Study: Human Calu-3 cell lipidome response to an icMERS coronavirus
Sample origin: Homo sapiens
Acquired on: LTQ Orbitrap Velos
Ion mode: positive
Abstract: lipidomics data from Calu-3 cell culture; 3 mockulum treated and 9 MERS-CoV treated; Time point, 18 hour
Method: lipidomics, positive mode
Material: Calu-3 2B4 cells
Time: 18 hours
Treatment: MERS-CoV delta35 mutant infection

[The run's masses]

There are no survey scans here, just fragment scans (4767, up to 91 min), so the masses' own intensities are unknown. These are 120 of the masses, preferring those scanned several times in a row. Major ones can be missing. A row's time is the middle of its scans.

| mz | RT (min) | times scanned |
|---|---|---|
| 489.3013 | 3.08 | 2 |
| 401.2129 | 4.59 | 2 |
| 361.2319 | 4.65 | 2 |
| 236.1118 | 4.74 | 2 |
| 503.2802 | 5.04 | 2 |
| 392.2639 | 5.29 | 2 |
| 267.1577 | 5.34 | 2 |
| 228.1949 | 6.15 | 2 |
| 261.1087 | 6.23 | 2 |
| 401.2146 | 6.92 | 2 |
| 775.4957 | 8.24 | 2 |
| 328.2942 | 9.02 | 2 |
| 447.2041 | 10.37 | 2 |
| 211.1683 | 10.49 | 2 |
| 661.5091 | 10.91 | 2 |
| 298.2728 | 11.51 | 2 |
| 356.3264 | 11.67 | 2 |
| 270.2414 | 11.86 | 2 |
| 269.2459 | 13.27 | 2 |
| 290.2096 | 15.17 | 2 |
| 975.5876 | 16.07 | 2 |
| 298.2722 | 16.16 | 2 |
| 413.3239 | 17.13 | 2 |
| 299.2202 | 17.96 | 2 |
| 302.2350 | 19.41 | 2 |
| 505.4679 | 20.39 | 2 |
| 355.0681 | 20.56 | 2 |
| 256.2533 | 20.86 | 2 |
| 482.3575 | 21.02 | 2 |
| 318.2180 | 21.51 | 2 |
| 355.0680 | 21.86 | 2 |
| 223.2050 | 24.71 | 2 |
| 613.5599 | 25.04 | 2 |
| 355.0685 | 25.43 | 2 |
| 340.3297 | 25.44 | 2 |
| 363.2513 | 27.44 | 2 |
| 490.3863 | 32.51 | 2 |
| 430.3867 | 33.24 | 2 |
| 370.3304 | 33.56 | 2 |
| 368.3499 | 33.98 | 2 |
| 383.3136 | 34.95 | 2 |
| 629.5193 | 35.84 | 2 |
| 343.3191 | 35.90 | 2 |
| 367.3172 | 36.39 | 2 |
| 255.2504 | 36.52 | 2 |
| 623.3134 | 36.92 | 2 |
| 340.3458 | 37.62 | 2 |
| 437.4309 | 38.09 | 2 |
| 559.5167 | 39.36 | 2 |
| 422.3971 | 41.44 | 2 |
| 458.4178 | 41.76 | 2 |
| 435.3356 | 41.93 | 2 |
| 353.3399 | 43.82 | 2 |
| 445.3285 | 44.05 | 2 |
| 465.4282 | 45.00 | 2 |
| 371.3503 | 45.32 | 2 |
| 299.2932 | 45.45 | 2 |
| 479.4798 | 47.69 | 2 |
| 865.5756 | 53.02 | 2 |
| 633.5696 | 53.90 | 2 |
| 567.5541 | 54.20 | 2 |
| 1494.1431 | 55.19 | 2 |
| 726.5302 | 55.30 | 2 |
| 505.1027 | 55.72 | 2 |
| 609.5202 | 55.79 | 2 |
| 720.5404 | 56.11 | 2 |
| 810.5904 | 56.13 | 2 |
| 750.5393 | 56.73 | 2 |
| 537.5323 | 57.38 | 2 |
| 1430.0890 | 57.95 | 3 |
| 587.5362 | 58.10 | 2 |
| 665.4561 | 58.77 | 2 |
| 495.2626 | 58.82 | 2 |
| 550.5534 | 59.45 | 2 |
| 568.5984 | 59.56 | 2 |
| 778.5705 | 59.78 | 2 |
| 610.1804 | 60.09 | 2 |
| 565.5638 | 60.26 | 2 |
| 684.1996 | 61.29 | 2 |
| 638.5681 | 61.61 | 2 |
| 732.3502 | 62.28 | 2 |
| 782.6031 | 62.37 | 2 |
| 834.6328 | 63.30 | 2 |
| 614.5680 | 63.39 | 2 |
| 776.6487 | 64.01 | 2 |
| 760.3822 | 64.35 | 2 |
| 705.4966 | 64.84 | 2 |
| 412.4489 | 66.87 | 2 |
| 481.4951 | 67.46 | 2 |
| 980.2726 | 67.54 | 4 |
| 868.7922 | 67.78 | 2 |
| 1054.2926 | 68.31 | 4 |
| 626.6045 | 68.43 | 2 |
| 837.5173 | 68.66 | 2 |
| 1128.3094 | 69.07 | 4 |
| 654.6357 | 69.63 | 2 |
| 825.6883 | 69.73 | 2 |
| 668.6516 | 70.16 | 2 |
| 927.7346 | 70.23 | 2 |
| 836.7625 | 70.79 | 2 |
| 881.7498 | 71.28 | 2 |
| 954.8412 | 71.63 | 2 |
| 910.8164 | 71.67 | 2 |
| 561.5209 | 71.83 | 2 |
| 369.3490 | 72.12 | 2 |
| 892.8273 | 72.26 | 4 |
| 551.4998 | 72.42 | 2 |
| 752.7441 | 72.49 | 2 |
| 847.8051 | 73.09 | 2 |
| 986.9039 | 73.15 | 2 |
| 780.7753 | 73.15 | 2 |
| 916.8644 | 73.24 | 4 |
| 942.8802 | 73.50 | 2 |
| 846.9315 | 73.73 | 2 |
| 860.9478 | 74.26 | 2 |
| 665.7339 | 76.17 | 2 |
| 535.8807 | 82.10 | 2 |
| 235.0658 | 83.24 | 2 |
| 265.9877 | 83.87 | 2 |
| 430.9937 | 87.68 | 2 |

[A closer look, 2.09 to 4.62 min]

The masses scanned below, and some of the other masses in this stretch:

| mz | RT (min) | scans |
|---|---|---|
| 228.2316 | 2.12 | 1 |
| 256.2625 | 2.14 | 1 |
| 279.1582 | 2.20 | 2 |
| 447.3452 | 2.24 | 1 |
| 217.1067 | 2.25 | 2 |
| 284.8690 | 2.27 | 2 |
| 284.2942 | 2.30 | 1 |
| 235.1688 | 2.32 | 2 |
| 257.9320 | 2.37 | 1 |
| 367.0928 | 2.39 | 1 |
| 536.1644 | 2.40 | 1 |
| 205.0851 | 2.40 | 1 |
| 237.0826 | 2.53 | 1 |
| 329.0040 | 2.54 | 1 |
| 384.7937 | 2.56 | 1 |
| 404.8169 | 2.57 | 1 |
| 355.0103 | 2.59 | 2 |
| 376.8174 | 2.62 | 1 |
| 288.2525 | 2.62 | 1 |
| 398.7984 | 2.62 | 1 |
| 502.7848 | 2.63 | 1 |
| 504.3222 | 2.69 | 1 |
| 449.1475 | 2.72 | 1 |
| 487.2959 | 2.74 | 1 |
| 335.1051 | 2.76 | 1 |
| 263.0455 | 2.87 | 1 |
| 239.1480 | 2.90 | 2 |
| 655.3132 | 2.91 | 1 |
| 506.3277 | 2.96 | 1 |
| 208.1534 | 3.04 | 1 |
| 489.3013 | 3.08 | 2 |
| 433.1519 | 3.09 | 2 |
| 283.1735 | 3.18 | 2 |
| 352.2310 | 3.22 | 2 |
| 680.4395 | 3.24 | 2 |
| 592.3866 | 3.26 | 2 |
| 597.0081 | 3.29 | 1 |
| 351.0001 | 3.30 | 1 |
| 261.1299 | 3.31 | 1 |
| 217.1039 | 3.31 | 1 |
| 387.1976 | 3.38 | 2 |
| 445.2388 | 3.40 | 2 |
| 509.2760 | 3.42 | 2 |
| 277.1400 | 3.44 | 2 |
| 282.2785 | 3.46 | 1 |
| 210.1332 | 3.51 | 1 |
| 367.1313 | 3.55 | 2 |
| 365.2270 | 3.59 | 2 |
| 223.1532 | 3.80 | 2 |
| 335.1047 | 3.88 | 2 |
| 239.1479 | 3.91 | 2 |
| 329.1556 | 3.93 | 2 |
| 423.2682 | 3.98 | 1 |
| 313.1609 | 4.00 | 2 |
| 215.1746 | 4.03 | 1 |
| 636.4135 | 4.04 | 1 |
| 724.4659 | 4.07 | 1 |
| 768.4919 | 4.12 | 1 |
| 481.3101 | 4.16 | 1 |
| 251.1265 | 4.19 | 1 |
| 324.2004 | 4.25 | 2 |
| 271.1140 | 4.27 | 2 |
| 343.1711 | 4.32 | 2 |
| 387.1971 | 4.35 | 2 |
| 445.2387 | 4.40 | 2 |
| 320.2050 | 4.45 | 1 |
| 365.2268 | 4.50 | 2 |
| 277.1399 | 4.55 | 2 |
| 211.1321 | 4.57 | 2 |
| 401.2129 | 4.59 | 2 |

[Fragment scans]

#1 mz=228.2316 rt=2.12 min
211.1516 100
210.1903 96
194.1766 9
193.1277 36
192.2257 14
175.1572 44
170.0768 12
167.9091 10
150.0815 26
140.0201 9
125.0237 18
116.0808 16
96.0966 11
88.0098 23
Not annotated.

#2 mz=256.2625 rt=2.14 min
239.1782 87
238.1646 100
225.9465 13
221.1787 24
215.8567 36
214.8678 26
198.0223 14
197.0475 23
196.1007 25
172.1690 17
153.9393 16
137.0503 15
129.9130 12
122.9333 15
Tentative composition C16H34NO+. This scan alone may not settle the call. Much of the strong signal is not assigned to this ion.

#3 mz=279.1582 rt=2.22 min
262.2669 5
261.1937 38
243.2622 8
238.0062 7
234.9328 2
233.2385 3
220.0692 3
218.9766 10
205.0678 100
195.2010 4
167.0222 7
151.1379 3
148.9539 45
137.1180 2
Tentative composition C16H23O4+. This scan alone may not settle the call. Much of the strong signal is not assigned to this ion.

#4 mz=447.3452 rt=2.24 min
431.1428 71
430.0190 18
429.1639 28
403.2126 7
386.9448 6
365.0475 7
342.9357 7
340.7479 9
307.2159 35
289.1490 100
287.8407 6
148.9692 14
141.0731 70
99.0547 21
Tentative composition C28H47O4+. This scan alone may not settle the call. Much of the strong signal is not assigned to this ion.

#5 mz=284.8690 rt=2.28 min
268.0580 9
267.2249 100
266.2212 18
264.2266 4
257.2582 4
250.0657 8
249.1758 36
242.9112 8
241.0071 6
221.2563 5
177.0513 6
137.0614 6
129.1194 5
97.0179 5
Likely inorganic or metal-containing ion. This scan alone may not settle the call.

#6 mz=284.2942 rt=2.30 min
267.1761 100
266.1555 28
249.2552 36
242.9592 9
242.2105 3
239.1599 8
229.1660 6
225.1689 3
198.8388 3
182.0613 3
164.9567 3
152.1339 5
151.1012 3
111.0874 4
Tentative composition C18H38NO+. This scan alone may not settle the call. Much of the strong signal is not assigned to this ion.

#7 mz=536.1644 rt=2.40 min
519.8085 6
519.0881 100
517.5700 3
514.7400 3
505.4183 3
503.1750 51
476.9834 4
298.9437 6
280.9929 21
Likely siloxane background ion. This scan alone may not settle the call.

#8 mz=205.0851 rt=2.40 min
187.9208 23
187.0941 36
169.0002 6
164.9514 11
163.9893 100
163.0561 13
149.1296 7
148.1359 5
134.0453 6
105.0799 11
Likely inorganic or metal-containing ion. This scan alone may not settle the call.

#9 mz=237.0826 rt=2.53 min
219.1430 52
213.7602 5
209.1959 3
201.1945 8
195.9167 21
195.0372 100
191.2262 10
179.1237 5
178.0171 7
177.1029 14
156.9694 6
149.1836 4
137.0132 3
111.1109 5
Likely inorganic or metal-containing ion. This scan alone may not settle the call.

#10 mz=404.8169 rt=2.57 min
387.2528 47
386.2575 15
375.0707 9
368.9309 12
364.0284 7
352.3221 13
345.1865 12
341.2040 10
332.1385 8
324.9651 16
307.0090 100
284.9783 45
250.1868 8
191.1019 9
Likely inorganic or metal-containing ion. This scan alone may not settle the call.

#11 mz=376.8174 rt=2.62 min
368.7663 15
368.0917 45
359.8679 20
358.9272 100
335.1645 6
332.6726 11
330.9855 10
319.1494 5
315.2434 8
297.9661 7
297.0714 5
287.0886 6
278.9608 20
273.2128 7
Likely inorganic or metal-containing ion. This scan alone may not settle the call.

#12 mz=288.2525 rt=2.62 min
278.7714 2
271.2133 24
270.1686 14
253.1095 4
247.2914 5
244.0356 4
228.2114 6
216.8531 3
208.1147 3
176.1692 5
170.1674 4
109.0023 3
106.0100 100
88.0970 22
Tentative composition C16H34NO3+. This scan alone may not settle the call. Much of the strong signal is not assigned to this ion.

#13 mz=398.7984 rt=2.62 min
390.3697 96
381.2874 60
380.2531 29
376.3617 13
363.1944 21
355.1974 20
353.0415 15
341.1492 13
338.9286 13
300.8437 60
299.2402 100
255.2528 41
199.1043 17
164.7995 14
Likely inorganic or metal-containing ion. This scan alone may not settle the call.

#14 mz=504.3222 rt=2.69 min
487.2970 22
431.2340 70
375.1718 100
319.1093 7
Tentative composition C29H47NO4P+.
Peaks:
- 319.1093: C17H20O4P+ (C12H27N lost)
- 375.1718: C21H28O4P+ (C8H19N lost)
- 431.2340: C25H36O4P+ (C4H11N lost)
- 487.2970: C29H44O4P+ (NH3 lost)
Possible structures for C29H43O4P [M+NH4]+ (probability):
- CC(C)(C)c1cc2c(c(C(C)(C)C)c1)OP(=O)(O)Oc1c(cc(C(C)(C)C)cc1C(C)(C)C)C2: 47%
- none of these: 53%

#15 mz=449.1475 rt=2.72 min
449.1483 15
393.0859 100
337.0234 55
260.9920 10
Tentative composition C19H31O8P2+. This scan alone may not settle the call.
Peaks:
- 260.9920: C5H11O8P2+ (C14H20 lost)
- 337.0234: C11H15O8P2+ (C8H16 lost)
- 393.0859: C15H23O8P2+ (C4H8 lost)
- 449.1483: precursor
Possible structures for C19H30O8P2 [M+H]+ (probability):
- CC(C)(C)c1ccc(OP2(=O)OCC3(COP(=O)(O)OC3)CO2)c(C(C)(C)C)c1: 32%
- none of these: 68%

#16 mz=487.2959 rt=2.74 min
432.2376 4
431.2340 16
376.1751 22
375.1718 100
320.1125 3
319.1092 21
Tentative composition C29H44O4P+.
Peaks:
- 319.1092: C17H20O4P+ (C12H24 lost)
- 375.1718: C21H28O4P+ (C8H16 lost)
- 431.2340: C25H36O4P+ (C4H8 lost)
Possible structures for C29H43O4P [M+H]+ (probability):
- CC(C)(C)c1cc2c(c(C(C)(C)C)c1)OP(=O)(O)Oc1c(cc(C(C)(C)C)cc1C(C)(C)C)C2: 45%
- none of these: 55%

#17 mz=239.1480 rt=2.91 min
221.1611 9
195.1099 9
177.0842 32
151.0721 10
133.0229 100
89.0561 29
Composition C10H23O6+; not identified further. This scan alone may not settle the call. Much of the strong signal is not assigned to this ion.

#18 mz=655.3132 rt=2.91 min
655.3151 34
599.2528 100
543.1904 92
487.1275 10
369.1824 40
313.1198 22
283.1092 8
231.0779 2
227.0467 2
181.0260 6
Tentative formulas, best first: C40H44N2NaO5+, score 0.17. Mass differences fit C4H8 to 599.2528.

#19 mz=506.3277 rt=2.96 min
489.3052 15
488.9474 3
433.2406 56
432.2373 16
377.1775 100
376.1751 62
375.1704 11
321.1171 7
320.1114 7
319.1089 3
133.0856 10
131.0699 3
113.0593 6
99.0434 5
Fragments with one fitting formula: 133.0856 C6H13O3+, 113.0593 C6H9O2+.

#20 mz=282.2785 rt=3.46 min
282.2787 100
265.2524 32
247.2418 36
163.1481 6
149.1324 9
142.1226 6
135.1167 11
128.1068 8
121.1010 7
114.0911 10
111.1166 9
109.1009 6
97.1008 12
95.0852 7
FA 18:1 amide, C18H35NO, [M+H]+ (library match).
Peaks:
- 95.0852: C7H11+ (C11H25NO lost)
- 97.1008: C7H13+ (C11H23NO lost)
- 109.1009: C8H13+ (C10H23NO lost)
- 111.1166: C8H15+ (C10H21NO lost)
- 114.0911: C6H12NO+ (C12H24 lost)
- 121.1010: C9H13+
- 128.1068: C7H14NO+ (C11H22 lost)
- 135.1167: C10H15+
- 142.1226: C8H16NO+ (C10H20 lost)
- 149.1324: C11H17+
- 247.2418: C18H31+ (H2O + NH3 lost)
- 265.2524: C18H33O+ (NH3 lost)
- 282.2787: precursor

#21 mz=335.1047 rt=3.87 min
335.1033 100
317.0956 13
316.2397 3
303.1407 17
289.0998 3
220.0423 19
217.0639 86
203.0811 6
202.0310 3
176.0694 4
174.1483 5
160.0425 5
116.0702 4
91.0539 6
C16H18N2O4S, [M+H]+: Penicillin G or an isomer (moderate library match). CC1(C)SC2C(N=C(O)Cc3ccccc3)C(=O)N2C1C(=O)O.
Peaks:
- 91.0539: C7H7+
- 116.0702: C5H10NO2+
- 160.0425: C6H10NO2S+ (C10H9NO2 lost)
- 203.0811: C11H11N2O2+ (C5H8O2S lost)
- 217.0639: C8H13N2O3S+ (C8H6O lost)
- 220.0423: C11H10NO2S+ (C5H9NO2 lost)
- 289.0998: C15H17N2O2S+ (CH2O2 lost)
- 317.0956: C16H17N2O3S+ (H2O lost)
- 335.1033: precursor

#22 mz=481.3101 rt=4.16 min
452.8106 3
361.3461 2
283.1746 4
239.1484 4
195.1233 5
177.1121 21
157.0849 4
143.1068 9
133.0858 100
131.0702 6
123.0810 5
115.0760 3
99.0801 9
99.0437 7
Tentative formulas, best first: C22H45N2O9+, score 0.33; C25H46NaO7+, score 0.15. Fragments with one fitting formula: 143.1068 C8H15O2+, 133.0858 C6H13O3+, 131.0702 C6H11O3+, 99.0801 C6H11O+, 99.0437 C5H7O2+. Commonly read as 133.0858 (polyethylene glycol unit), though other structures fit.

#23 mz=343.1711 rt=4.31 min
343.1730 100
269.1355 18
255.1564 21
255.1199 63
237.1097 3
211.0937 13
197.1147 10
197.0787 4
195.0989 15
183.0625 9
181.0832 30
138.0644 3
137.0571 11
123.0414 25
Tentative formulas, best first: C15H28NaO7+, score 0.28. Mass differences fit C6H10O4 to 197.1147.

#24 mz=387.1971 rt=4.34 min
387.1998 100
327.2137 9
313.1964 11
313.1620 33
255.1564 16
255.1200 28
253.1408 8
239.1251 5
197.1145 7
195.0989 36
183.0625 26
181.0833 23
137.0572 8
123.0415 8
Likely formula C17H32O8 ([M+Na]+, ion C17H32NaO8+).
Peaks:
- 123.0415: C5H8NaO2+
- 137.0572: C6H10NaO2+
- 181.0833: C8H14NaO3+
- 183.0625: C7H12NaO4+
- 195.0989: C9H16NaO3+ (C8H16O5 lost)
- 197.1145: C9H18NaO3+ (C8H14O5 lost)
- 239.1251: C11H20NaO4+ (C6H12O4 lost)
- 253.1408: C12H22NaO4+ (C5H10O4 lost)
- 255.1200: C11H20NaO5+ (C6H12O3 lost)
- 255.1564: C12H24NaO4+ (C5H8O4 lost)
- 313.1620: C14H26NaO6+ (C3H6O2 lost)
- 387.1998: precursor

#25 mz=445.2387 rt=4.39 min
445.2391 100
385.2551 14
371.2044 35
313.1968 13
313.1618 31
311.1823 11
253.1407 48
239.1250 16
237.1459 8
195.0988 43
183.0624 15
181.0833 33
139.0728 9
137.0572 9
Tentative composition C20H38NaO9+.
Peaks:
- 137.0572: C6H10NaO2+
- 139.0728: C6H12NaO2+
- 181.0833: C8H14NaO3+
- 183.0624: C7H12NaO4+
- 195.0988: C9H16NaO3+
- 237.1459: C12H22NaO3+
- 239.1250: C11H20NaO4+
- 253.1407: C12H22NaO4+ (C8H16O5 lost)
- 311.1823: C15H28NaO5+ (C5H10O4 lost)
- 313.1618: C14H26NaO6+ (C6H12O3 lost)
- 445.2391: precursor

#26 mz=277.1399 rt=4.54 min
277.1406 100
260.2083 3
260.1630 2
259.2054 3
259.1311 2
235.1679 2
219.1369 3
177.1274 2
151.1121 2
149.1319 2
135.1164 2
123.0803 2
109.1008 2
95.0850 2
Tentative composition C14H22NaO4+. This scan alone may not settle the call.
Peaks:
- 95.0850: C7H11+ (C7H11NaO4 lost)
- 109.1008: C8H13+ (C6H9NaO4 lost)
- 123.0803: C8H11O+ (C6H11NaO3 lost)
- 135.1164: C10H15+ (C4H7NaO4 lost)
- 149.1319: C11H17+ (C3H5NaO4 lost)
- 151.1121: C10H15O+ (C4H7NaO3 lost)
- 177.1274: C12H17O+ (C2H5NaO3 lost)
- 219.1369: C14H19O2+
- 259.1311: C14H20NaO3+ (H2O lost)
- 277.1406: precursor

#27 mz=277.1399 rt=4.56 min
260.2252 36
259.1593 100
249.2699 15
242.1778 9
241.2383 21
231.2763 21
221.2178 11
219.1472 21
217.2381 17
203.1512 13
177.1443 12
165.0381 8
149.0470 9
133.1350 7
Tentative composition C14H22NaO4+. This scan alone may not settle the call. Much of the strong signal is not assigned to this ion.

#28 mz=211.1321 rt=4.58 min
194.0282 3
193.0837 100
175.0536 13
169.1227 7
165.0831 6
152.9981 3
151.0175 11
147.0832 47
Composition C12H19O3+; not identified further. This scan alone may not settle the call. Much of the strong signal is not assigned to this ion.

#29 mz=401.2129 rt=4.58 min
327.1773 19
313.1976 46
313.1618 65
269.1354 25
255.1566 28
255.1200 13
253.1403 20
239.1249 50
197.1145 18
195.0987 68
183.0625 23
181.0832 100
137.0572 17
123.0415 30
Tentative composition C18H34NaO8+.
Peaks:
- 123.0415: C5H8NaO2+
- 137.0572: C6H10NaO2+
- 181.0832: C8H14NaO3+
- 183.0625: C7H12NaO4+
- 195.0987: C9H16NaO3+
- 197.1145: C9H18NaO3+
- 239.1249: C11H20NaO4+ (C7H14O4 lost)
- 253.1403: C12H22NaO4+ (C6H12O4 lost)
- 255.1200: C11H20NaO5+ (C7H14O3 lost)
- 255.1566: C12H24NaO4+ (C6H10O4 lost)
- 269.1354: C12H22NaO5+ (C6H12O3 lost)
- 313.1618: C14H26NaO6+ (C4H8O2 lost)
- 313.1976: C15H30NaO5+ (C3H4O3 lost)
- 327.1773: C15H28NaO6+ (C3H6O2 lost)

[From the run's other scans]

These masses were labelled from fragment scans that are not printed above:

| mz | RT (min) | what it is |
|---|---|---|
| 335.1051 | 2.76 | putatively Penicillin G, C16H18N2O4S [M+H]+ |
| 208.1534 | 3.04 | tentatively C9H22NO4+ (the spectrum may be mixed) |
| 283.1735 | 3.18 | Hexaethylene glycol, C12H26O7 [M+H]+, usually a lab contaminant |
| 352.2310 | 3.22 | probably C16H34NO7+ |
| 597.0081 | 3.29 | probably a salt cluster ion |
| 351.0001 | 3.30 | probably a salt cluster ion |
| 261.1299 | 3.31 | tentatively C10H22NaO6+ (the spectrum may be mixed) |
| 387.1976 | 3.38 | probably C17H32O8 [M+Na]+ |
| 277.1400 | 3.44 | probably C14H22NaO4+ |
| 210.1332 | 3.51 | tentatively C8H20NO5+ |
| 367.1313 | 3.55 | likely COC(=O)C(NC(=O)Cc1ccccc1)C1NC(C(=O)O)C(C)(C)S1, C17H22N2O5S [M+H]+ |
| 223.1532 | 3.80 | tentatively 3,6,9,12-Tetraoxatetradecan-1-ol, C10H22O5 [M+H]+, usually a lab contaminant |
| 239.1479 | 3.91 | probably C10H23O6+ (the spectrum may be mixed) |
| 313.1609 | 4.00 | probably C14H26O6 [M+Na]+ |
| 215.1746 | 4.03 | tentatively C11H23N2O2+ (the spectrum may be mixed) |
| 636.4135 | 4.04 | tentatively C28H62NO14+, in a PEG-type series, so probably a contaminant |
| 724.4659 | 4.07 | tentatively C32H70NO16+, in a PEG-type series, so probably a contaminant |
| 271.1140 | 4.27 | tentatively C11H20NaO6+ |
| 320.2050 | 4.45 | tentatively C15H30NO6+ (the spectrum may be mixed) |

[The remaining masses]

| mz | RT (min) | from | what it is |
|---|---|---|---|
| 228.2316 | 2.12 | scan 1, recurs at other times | unlabelled (perhaps background, or a peak's tail) |
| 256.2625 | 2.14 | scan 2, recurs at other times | tentatively C16H34NO+ (the spectrum may be mixed) (perhaps background, or a peak's tail) |
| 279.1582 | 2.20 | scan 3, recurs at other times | tentatively C16H23O4+ (the spectrum may be mixed) (perhaps background, or a peak's tail) |
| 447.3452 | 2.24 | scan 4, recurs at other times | tentatively C28H47O4+ (the spectrum may be mixed) (perhaps background, or a peak's tail) |
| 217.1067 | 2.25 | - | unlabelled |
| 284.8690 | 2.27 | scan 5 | probably an inorganic or metal-containing ion |
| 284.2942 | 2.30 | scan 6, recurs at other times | tentatively C18H38NO+ (the spectrum may be mixed) (perhaps background, or a peak's tail) |
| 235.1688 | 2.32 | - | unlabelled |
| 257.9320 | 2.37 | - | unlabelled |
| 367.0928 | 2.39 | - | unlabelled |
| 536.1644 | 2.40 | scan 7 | probably a siloxane background ion |
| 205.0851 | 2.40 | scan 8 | probably an inorganic or metal-containing ion |
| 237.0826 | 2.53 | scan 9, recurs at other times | probably an inorganic or metal-containing ion (perhaps background, or a peak's tail) |
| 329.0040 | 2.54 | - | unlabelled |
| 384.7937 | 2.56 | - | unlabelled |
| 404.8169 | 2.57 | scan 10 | probably an inorganic or metal-containing ion |
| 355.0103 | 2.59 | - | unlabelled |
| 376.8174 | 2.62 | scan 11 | probably an inorganic or metal-containing ion |
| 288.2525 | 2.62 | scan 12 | tentatively C16H34NO3+ (the spectrum may be mixed) |
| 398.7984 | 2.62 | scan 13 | probably an inorganic or metal-containing ion |
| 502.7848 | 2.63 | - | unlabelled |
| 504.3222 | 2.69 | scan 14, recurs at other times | tentatively C29H47NO4P+ (perhaps background, or a peak's tail) |
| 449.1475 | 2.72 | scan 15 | tentatively C19H31O8P2+ |
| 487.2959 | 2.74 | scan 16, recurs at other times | tentatively C29H44O4P+ (perhaps background, or a peak's tail) |
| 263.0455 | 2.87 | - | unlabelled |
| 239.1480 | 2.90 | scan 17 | probably C10H23O6+ (the spectrum may be mixed) |
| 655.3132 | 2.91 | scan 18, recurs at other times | unlabelled (perhaps background, or a peak's tail) |
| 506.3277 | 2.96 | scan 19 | unlabelled |
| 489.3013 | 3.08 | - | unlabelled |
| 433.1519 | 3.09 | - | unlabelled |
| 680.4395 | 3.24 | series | probably an ethoxylated polymer, in a series 44.026 Da apart in neutral mass |
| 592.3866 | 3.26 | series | probably an ethoxylated polymer, in a series 44.026 Da apart in neutral mass |
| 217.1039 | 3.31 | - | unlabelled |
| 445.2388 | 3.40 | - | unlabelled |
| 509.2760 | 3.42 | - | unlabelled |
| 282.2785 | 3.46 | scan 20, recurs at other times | putatively FA 18:1 amide, C18H35NO [M+H]+, usually a lab contaminant (perhaps background, or a peak's tail) |
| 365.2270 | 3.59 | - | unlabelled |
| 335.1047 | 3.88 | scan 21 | tentatively Penicillin G or an isomer, C16H18N2O4S [M+H]+ |
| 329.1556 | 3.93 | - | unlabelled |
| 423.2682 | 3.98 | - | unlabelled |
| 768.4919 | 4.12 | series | probably an ethoxylated polymer, in a series 44.026 Da apart in neutral mass |
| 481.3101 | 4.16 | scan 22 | unlabelled |
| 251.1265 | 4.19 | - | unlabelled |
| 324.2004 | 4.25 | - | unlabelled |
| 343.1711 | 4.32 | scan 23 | unlabelled |
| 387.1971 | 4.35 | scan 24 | probably C17H32O8 [M+Na]+ |
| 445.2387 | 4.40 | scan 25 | tentatively C20H38NaO9+ |
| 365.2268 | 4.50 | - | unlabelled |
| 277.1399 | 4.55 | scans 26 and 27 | tentatively C14H22NaO4+ |
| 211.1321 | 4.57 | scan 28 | probably C12H19O3+ (the spectrum may be mixed) |
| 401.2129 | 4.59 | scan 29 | tentatively C18H34NaO8+ |